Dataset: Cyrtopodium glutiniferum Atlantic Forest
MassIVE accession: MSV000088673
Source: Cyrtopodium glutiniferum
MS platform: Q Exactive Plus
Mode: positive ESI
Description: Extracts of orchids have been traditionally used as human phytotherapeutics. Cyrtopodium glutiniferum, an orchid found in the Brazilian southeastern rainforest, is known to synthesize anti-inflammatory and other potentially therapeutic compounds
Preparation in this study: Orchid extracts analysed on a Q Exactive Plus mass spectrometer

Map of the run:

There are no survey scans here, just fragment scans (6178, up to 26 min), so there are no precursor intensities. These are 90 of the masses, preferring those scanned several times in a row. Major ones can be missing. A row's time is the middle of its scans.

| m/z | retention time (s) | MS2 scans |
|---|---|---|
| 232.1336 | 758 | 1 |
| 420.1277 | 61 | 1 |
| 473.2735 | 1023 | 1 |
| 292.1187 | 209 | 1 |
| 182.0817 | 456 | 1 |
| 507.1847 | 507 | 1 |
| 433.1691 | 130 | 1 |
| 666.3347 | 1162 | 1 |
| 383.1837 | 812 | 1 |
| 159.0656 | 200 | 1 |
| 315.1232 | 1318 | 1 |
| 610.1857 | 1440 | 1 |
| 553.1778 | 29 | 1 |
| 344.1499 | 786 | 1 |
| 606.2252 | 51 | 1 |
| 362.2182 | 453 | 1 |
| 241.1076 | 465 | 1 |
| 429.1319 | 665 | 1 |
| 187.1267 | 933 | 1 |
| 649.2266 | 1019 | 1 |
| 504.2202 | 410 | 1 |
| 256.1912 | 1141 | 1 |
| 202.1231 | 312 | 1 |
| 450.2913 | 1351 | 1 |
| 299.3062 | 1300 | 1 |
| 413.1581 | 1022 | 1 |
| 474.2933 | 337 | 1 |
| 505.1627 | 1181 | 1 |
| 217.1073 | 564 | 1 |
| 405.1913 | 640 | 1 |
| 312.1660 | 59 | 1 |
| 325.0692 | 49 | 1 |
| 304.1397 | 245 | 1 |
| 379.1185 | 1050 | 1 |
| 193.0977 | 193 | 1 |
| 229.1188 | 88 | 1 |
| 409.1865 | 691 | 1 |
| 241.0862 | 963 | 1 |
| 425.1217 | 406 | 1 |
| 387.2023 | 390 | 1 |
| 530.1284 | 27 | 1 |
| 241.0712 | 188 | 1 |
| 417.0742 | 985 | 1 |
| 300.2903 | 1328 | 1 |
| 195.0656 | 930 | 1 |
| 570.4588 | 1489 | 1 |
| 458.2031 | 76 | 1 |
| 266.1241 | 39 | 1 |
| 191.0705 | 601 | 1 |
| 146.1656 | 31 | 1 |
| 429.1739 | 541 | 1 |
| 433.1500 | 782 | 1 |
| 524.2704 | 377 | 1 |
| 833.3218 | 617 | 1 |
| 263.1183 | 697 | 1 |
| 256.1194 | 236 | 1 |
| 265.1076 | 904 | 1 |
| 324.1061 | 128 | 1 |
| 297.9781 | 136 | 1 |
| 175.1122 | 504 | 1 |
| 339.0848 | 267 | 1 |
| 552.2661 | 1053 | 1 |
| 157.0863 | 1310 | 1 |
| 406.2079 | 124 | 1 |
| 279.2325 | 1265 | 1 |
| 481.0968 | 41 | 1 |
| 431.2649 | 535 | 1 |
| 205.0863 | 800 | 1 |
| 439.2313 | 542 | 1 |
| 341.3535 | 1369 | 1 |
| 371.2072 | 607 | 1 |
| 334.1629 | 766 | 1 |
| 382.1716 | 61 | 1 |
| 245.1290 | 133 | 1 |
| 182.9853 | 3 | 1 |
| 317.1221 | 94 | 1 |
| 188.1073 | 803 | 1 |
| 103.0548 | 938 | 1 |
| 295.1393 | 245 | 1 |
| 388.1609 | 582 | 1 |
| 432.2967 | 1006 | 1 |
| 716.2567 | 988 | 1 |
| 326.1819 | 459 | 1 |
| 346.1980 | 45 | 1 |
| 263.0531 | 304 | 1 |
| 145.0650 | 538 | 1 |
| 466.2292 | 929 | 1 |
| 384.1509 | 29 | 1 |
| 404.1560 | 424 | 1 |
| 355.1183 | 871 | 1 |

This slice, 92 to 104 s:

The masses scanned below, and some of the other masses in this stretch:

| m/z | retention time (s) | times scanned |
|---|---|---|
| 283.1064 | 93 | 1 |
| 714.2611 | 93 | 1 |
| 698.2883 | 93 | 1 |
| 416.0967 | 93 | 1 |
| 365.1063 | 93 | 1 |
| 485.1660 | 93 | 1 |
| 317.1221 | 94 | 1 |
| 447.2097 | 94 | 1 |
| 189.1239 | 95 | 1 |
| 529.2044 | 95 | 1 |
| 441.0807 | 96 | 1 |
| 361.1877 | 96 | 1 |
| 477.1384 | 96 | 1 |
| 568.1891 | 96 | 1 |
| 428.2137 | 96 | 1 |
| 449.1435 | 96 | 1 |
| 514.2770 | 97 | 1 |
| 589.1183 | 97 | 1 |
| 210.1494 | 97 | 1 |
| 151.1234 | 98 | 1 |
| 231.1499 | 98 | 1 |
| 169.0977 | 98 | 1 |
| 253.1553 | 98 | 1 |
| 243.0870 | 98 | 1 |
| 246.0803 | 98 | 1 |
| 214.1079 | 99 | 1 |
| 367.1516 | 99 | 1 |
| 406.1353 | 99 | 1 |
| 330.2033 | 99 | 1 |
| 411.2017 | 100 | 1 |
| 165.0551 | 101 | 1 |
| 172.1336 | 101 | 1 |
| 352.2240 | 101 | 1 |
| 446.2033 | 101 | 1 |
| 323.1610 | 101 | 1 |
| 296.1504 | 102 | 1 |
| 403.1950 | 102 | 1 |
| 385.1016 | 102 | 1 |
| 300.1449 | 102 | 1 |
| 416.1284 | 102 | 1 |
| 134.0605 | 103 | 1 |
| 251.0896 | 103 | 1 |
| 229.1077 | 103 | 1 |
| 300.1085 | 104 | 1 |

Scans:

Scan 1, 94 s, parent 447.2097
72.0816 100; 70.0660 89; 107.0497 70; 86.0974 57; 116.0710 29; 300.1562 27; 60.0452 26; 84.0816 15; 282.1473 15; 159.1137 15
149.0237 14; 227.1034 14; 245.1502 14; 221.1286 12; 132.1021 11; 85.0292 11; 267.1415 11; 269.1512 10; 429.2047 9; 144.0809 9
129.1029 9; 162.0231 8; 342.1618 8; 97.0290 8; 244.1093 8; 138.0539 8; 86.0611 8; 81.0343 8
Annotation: Tentative formulas, best first: C18H31N4O9+ 0.31. Small ions: 159.1137 C7H15N2O2+, 149.0237 C8H5O3+, 132.1021 C6H14NO2+, 129.1029 C6H13N2O+, 116.0710 C5H10NO2+, 107.0497 C7H7O+, 97.0290 C5H5O2+, 86.0974 C5H12N+, 85.0292 C4H5O2+, 84.0816 C5H10N+, 81.0343 C5H5O+, 72.0816 C4H10N+, 70.0660 C4H8N+, 60.0452 C2H6NO+. Often a marker: 86.0974 (leucine or isoleucine immonium), 84.0816 (lysine or pipecolate immonium), 70.0660 (proline immonium); isomers are possible.

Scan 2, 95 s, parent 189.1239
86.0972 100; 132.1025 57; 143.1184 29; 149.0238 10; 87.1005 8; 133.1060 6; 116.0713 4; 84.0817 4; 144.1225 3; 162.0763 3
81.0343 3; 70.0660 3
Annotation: Composition C8H17N2O3+; not identified further. Class: Carboxylic acids and derivatives.
Peak formulas, by exact mass:
- 86.0972 C5H12N+ (C3H5NO3 lost)
- 116.0713 C5H10NO2+ (C3H7NO lost)
- 132.1025 C6H14NO2+ (C2H3NO lost)
- 143.1184 C7H15N2O+ (CH2O2 lost)

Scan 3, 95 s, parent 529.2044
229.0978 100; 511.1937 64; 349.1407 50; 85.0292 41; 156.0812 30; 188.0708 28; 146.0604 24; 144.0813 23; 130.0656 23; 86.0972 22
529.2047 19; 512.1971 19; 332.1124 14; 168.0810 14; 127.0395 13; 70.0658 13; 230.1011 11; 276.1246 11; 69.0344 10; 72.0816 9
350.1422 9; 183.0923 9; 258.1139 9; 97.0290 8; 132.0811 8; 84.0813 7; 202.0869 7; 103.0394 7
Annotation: C23H33N2O12+; most likely C23H32N2O12 as [M+H]+. No structure assigned.
Peak formulas, by exact mass:
- 69.0344 C4H5O+
- 70.0658 C4H8N+
- 72.0816 C4H10N+
- 84.0813 C5H10N+
- 85.0292 C4H5O2+
- 86.0972 C5H12N+
- 97.0290 C5H5O2+
- 103.0394 C4H7O3+
- 127.0395 C6H7O3+
- 130.0656 C9H8N+
- 132.0811 C9H10N+
- 144.0813 C10H10N+
- 146.0604 C9H8NO+
- 156.0812 C11H10N+
- 168.0810 C12H10N+
- 183.0923 C12H11N2+
- 188.0708 C11H10NO2+
- 202.0869 C12H12NO2+
- 229.0978 C13H13N2O2+
- 258.1139 C15H16NO3+
- 276.1246 C15H18NO4+
- 332.1124 C14H20O9+•
- 349.1407 C17H21N2O6+ (C6H12O6 lost)
- 511.1937 C23H31N2O11+ (H2O lost)
- 529.2047 C23H33N2O12+ (precursor)

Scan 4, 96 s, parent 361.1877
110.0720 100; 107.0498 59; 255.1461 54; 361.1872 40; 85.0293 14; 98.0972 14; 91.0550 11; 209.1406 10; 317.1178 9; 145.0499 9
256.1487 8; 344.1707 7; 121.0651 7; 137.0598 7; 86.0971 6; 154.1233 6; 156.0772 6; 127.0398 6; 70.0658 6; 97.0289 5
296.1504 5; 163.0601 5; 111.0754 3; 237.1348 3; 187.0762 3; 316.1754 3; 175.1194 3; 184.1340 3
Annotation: C18H25N4O4+; most likely C18H24N4O4 as [M+H]+. No structure assigned.
Peak formulas, by exact mass:
- 70.0658 C4H8N+
- 85.0293 C4H5O2+
- 86.0971 C5H12N+
- 91.0550 C7H7+
- 97.0289 C5H5O2+
- 98.0972 C6H12N+
- 107.0498 C7H7O+
- 110.0720 C5H8N3+
- 121.0651 C8H9O+
- 127.0398 C6H7O3+
- 137.0598 C8H9O2+
- 145.0499 C6H9O4+
- 154.1233 C9H16NO+
- 156.0772 C6H10N3O2+
- 209.1406 C10H17N4O+ (C8H8O3 lost)
- 255.1461 C11H19N4O3+ (C7H6O lost)
- 361.1872 C18H25N4O4+ (precursor)

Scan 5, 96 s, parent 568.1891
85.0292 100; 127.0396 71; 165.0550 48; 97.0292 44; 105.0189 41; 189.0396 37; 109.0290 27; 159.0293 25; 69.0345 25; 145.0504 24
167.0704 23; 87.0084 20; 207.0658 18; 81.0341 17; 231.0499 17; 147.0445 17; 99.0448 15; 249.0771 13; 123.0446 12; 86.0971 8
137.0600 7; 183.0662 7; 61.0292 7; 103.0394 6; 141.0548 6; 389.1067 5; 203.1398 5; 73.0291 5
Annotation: C22H34NO16+; most likely C22H30O16 as [M+NH4]+. No structure assigned. Class: Organooxygen compounds.
Peak formulas, by exact mass:
- 61.0292 C2H5O2+
- 69.0345 C4H5O+
- 73.0291 C3H5O2+
- 81.0341 C5H5O+
- 85.0292 C4H5O2+
- 87.0084 C3H3O3+
- 97.0292 C5H5O2+
- 99.0448 C5H7O2+
- 103.0394 C4H7O3+
- 105.0189 C3H5O4+
- 109.0290 C6H5O2+
- 123.0446 C7H7O2+
- 127.0396 C6H7O3+
- 137.0600 C8H9O2+
- 141.0548 C7H9O3+
- 145.0504 C6H9O4+
- 147.0445 C9H7O2+
- 159.0293 C6H7O5+
- 165.0550 C9H9O3+
- 167.0704 C9H11O3+
- 183.0662 C9H11O4+
- 189.0396 C7H9O6+
- 207.0658 C11H11O4+
- 249.0771 C13H13O5+

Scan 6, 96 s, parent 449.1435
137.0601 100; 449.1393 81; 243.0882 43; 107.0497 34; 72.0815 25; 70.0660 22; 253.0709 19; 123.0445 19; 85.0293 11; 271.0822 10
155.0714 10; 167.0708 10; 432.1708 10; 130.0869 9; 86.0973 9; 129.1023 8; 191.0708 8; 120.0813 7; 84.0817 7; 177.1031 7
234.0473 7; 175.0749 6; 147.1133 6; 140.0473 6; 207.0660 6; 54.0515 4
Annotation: Small ions: 155.0714 C8H11O3+, 147.1133 C6H15N2O2+, 130.0869 C6H12NO2+, 123.0445 C7H7O2+, 120.0813 C8H10N+, 107.0497 C7H7O+, 86.0973 C5H12N+, 85.0293 C4H5O2+, 84.0817 C5H10N+, 72.0815 C4H10N+, 70.0660 C4H8N+. Often a marker: 70.0660 (proline immonium); isomers are possible.

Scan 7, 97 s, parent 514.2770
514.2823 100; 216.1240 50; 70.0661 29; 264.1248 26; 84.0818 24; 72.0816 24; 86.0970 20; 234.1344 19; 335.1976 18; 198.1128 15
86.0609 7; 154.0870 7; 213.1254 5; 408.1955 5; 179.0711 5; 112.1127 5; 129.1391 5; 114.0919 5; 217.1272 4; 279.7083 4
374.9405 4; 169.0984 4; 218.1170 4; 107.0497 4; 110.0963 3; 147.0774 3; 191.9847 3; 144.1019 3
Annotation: Small ions: 169.0984 C8H13N2O2+, 154.0870 C8H12NO2+, 147.0774 C5H11N2O3+, 129.1391 C7H17N2+, 114.0919 C6H12NO+, 112.1127 C7H14N+, 107.0497 C7H7O+, 86.0970 C5H12N+, 86.0609 C4H8NO+, 72.0816 C4H10N+. Often a marker: 86.0970 (leucine or isoleucine immonium); isomers are possible.

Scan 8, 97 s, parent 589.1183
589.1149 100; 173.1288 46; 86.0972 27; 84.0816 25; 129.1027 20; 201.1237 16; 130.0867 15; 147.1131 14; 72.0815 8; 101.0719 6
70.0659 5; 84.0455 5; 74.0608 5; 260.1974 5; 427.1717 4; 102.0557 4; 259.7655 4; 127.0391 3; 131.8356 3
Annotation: Comes out with scan 5, and the two masses fit one molecule, C22H30O16, as [M+NH4]+ there and [M+K]+ here. Going by this scan only: Small ions: 130.0867 C6H12NO2+, 129.1027 C6H13N2O+, 102.0557 C4H8NO2+, 101.0719 C4H9N2O+, 86.0972 C5H12N+, 84.0816 C5H10N+, 74.0608 C3H8NO+, 72.0815 C4H10N+, 70.0659 C4H8N+. Often a marker: 86.0972 (leucine or isoleucine immonium), 84.0816 (lysine or pipecolate immonium); isomers are possible.

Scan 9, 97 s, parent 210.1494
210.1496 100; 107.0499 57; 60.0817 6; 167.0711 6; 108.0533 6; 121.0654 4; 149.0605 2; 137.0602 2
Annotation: Composition C12H20NO2+; not identified further.
Peak formulas, by exact mass:
- 60.0817 C3H10N+ (C9H10O2 lost)
- 107.0499 C7H7O+ (C5H13NO lost)
- 121.0654 C8H9O+ (C4H11NO lost)
- 210.1496 C12H20NO2+ (precursor)

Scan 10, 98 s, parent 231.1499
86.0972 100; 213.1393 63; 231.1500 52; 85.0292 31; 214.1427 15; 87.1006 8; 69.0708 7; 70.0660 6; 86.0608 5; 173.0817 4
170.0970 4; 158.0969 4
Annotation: C14H19N2O+; most likely C14H18N2O as [M+H]+. No structure assigned.
Peak formulas, by exact mass:
- 69.0708 C5H9+ (C9H10N2O lost)
- 70.0660 C4H8N+ (C10H11NO lost)
- 86.0608 C4H8NO+ (C10H11N lost)
- 86.0972 C5H12N+ (C9H7NO lost)
- 170.0970 C12H12N+ (C2H7NO lost)
- 213.1393 C14H17N2+ (H2O lost)
- 231.1500 C14H19N2O+ (precursor)

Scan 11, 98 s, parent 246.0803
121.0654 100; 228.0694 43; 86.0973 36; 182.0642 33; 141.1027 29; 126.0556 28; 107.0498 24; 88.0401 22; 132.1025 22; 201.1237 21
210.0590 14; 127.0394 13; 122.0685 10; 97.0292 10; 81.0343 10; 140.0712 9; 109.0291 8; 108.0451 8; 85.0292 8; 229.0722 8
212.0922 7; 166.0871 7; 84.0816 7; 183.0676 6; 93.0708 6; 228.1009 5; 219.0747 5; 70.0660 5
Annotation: Tentative composition C10H16NO4S+.
Peak formulas, by exact mass:
- 70.0660 C4H8N+ (C6H8O4S lost)
- 81.0343 C5H5O+ (C5H11NO3S lost)
- 84.0816 C5H10N+ (C5H6O4S lost)
- 85.0292 C4H5O2+ (C6H11NO2S lost)
- 86.0973 C5H12N+ (C5H4O4S lost)
- 88.0401 C3H6NO2+ (C7H10O2S lost)
- 93.0708 C7H9+ (C3H7NO4S lost)
- 97.0292 C5H5O2+ (C5H11NO2S lost)
- 107.0498 C7H7O+ (C3H9NO3S lost)
- 108.0451 C6H6NO+ (C4H10O3S lost)
- 109.0291 C6H5O2+ (C4H11NO2S lost)
- 121.0654 C8H9O+ (C2H7NO3S lost)
- 126.0556 C6H8NO2+ (C4H8O2S lost)
- 127.0394 C6H7O3+ (C4H9NOS lost)
- 132.1025 C6H14NO2+ (C4H2O2S lost)
- 140.0712 C7H10NO2+ (C3H6O2S lost)
- 166.0871 C9H12NO2+ (CH4O2S lost)
- 182.0642 C9H12NOS+ (CH2O2 + H2O lost)
- 210.0590 C10H12NO2S+ (2 H2O lost)
- 212.0922 C10H14NO4+ (H2S lost)
- 228.0694 C10H14NO3S+ (H2O lost)

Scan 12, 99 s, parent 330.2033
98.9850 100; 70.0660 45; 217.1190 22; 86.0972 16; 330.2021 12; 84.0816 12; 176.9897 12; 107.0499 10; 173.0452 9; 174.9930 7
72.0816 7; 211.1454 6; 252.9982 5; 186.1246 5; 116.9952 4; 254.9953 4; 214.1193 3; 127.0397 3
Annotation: Composition C15H28N3O5+; not identified further.

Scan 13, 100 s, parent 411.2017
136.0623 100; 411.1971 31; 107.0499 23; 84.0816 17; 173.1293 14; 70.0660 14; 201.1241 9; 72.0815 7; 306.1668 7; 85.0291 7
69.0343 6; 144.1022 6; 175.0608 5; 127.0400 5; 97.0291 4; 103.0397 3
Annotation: Small ions: 173.1293 C8H17N2O2+, 136.0623 C5H6N5+, 107.0499 C7H7O+, 85.0291 C4H5O2+, 84.0816 C5H10N+, 72.0815 C4H10N+, 69.0343 C4H5O+. Often a marker: 136.0623 (protonated adenine), 84.0816 (lysine or pipecolate immonium); isomers are possible.

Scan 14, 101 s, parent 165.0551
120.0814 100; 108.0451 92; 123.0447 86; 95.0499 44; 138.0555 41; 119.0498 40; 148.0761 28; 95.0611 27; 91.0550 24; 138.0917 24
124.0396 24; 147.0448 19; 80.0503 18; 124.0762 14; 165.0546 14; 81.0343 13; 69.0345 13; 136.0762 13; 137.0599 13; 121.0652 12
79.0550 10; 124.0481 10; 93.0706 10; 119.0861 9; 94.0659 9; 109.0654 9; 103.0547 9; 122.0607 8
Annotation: Mass differences fit H2O to 147.0448, C2H2O to 123.0447, CH2O2 to 119.0498, C2H2O3 to 91.0550. Small ions: 124.0396 C6H6NO2+, 123.0447 C7H7O2+, 121.0652 C8H9O+, 109.0654 C7H9O+, 108.0451 C6H6NO+, 103.0547 C8H7+, 95.0611 C5H7N2+, 95.0499 C6H7O+, 93.0706 C7H9+, 91.0550 C7H7+, 81.0343 C5H5O+, 79.0550 C6H7+. Often a marker: 91.0550 (benzyl or tropylium); isomers are possible.

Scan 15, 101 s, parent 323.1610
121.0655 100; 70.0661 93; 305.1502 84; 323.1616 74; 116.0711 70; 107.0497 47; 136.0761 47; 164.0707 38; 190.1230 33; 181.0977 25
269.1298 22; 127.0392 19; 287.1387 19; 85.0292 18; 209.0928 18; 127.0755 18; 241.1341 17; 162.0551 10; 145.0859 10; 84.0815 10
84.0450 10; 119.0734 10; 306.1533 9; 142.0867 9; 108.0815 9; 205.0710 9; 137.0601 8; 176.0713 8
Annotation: C16H23N2O5+; most likely C16H22N2O5 as [M+H]+. No structure assigned.
Peak formulas, by exact mass:
- 70.0661 C4H8N+
- 84.0450 C4H6NO+
- 84.0815 C5H10N+
- 85.0292 C4H5O2+
- 107.0497 C7H7O+
- 108.0815 C7H10N+
- 116.0711 C5H10NO2+
- 121.0655 C8H9O+
- 127.0392 C6H7O3+ (C10H16N2O2 lost)
- 127.0755 C7H11O2+ (C9H12N2O3 lost)
- 136.0761 C8H10NO+ (C8H13NO4 lost)
- 137.0601 C8H9O2+ (C8H14N2O3 lost)
- 142.0867 C7H12NO2+ (C9H11NO3 lost)
- 145.0859 C7H13O3+ (C9H10N2O2 lost)
- 162.0551 C9H8NO2+ (C7H15NO3 lost)
- 164.0707 C9H10NO2+ (C7H13NO3 lost)
- 176.0713 C10H10NO2+ (C6H13NO3 lost)
- 181.0977 C9H13N2O2+ (C7H10O3 lost)
- 190.1230 C12H16NO+ (C4H7NO4 lost)
- 209.0928 C10H13N2O3+ (C6H10O2 lost)
- 241.1341 C15H17N2O+
- 269.1298 C16H17N2O2+ (3 H2O lost)
- 323.1616 C16H23N2O5+ (precursor)

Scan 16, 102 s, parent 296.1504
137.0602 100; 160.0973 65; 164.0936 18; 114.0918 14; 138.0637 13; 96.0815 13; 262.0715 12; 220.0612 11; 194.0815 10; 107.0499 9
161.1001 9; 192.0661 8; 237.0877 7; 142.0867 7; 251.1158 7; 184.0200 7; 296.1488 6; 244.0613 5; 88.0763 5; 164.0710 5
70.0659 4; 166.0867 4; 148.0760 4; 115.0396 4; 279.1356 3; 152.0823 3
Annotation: Tentative formulas, best first: C15H22NO5+ 0.49. Small ions: 164.0936 C7H10N5+, 160.0973 C7H14NO3+, 142.0867 C7H12NO2+, 114.0918 C6H12NO+, 107.0499 C7H7O+, 96.0815 C6H10N+, 88.0763 C4H10NO+.

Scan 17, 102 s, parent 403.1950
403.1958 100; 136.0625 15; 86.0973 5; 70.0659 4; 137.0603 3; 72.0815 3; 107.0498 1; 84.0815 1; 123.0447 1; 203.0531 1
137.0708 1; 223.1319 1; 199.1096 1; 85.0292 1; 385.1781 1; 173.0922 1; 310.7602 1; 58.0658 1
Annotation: Small ions: 136.0625 C5H6N5+, 123.0447 C7H7O2+, 107.0498 C7H7O+, 86.0973 C5H12N+, 84.0815 C5H10N+, 72.0815 C4H10N+, 70.0659 C4H8N+. Often a marker: 136.0625 (protonated adenine), 86.0973 (leucine or isoleucine immonium), 70.0659 (proline immonium); isomers are possible.

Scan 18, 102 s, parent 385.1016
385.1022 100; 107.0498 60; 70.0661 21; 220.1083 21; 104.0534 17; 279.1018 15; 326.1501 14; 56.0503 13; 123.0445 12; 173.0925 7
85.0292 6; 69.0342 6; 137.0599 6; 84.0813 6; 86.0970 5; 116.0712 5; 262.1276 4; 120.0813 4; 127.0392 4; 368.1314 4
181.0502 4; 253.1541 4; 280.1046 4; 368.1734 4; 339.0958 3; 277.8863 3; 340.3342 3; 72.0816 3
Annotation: Small ions: 127.0392 C6H7O3+, 123.0445 C7H7O2+, 120.0813 C8H10N+, 116.0712 C5H10NO2+, 107.0498 C7H7O+, 86.0970 C5H12N+, 85.0292 C4H5O2+, 84.0813 C5H10N+, 72.0816 C4H10N+, 69.0342 C4H5O+.

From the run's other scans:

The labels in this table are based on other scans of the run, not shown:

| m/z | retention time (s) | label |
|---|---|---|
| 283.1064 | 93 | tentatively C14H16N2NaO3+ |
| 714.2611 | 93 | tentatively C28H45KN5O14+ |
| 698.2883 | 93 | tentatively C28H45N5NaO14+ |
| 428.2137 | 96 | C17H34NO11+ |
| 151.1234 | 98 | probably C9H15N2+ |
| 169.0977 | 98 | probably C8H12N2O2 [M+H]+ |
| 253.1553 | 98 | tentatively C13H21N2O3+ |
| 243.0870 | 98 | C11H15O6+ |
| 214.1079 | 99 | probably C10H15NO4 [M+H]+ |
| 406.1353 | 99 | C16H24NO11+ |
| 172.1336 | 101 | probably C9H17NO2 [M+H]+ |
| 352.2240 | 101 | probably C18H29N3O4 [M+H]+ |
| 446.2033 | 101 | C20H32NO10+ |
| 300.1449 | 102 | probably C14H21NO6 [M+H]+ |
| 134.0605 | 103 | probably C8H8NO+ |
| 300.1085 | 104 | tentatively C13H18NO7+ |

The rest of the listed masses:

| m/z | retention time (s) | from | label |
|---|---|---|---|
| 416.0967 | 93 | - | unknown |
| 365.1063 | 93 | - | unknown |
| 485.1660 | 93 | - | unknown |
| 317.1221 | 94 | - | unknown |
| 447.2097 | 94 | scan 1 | unknown |
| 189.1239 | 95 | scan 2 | C8H17N2O3+ |
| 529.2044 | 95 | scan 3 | probably C23H32N2O12 [M+H]+ |
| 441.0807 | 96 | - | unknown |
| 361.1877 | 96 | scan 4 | probably C18H24N4O4 [M+H]+ |
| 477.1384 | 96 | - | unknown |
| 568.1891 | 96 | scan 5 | probably C22H30O16 [M+NH4]+ |
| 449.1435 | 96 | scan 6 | unknown |
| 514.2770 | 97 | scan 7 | unknown |
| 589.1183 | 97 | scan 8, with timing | probably [M+K]+ of the molecule that gives 568.1891 (C22H30O16) |
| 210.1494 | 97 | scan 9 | C12H20NO2+ |
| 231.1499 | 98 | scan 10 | probably C14H18N2O [M+H]+ |
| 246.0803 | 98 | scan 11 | tentatively C10H16NO4S+ |
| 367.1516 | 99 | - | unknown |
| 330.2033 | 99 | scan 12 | probably C15H28N3O5+ |
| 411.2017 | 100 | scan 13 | unknown |
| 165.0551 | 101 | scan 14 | unknown |
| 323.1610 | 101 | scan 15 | probably C16H22N2O5 [M+H]+ |
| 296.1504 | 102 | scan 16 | unknown |
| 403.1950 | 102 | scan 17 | unknown |
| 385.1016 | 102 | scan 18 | unknown |
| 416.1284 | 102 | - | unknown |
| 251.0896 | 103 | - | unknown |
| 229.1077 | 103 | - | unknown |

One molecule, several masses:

- At 96 s, 2 masses probably come from one molecule, C22H30O16: 568.1891 [M+NH4]+ and 589.1183 [M+K]+.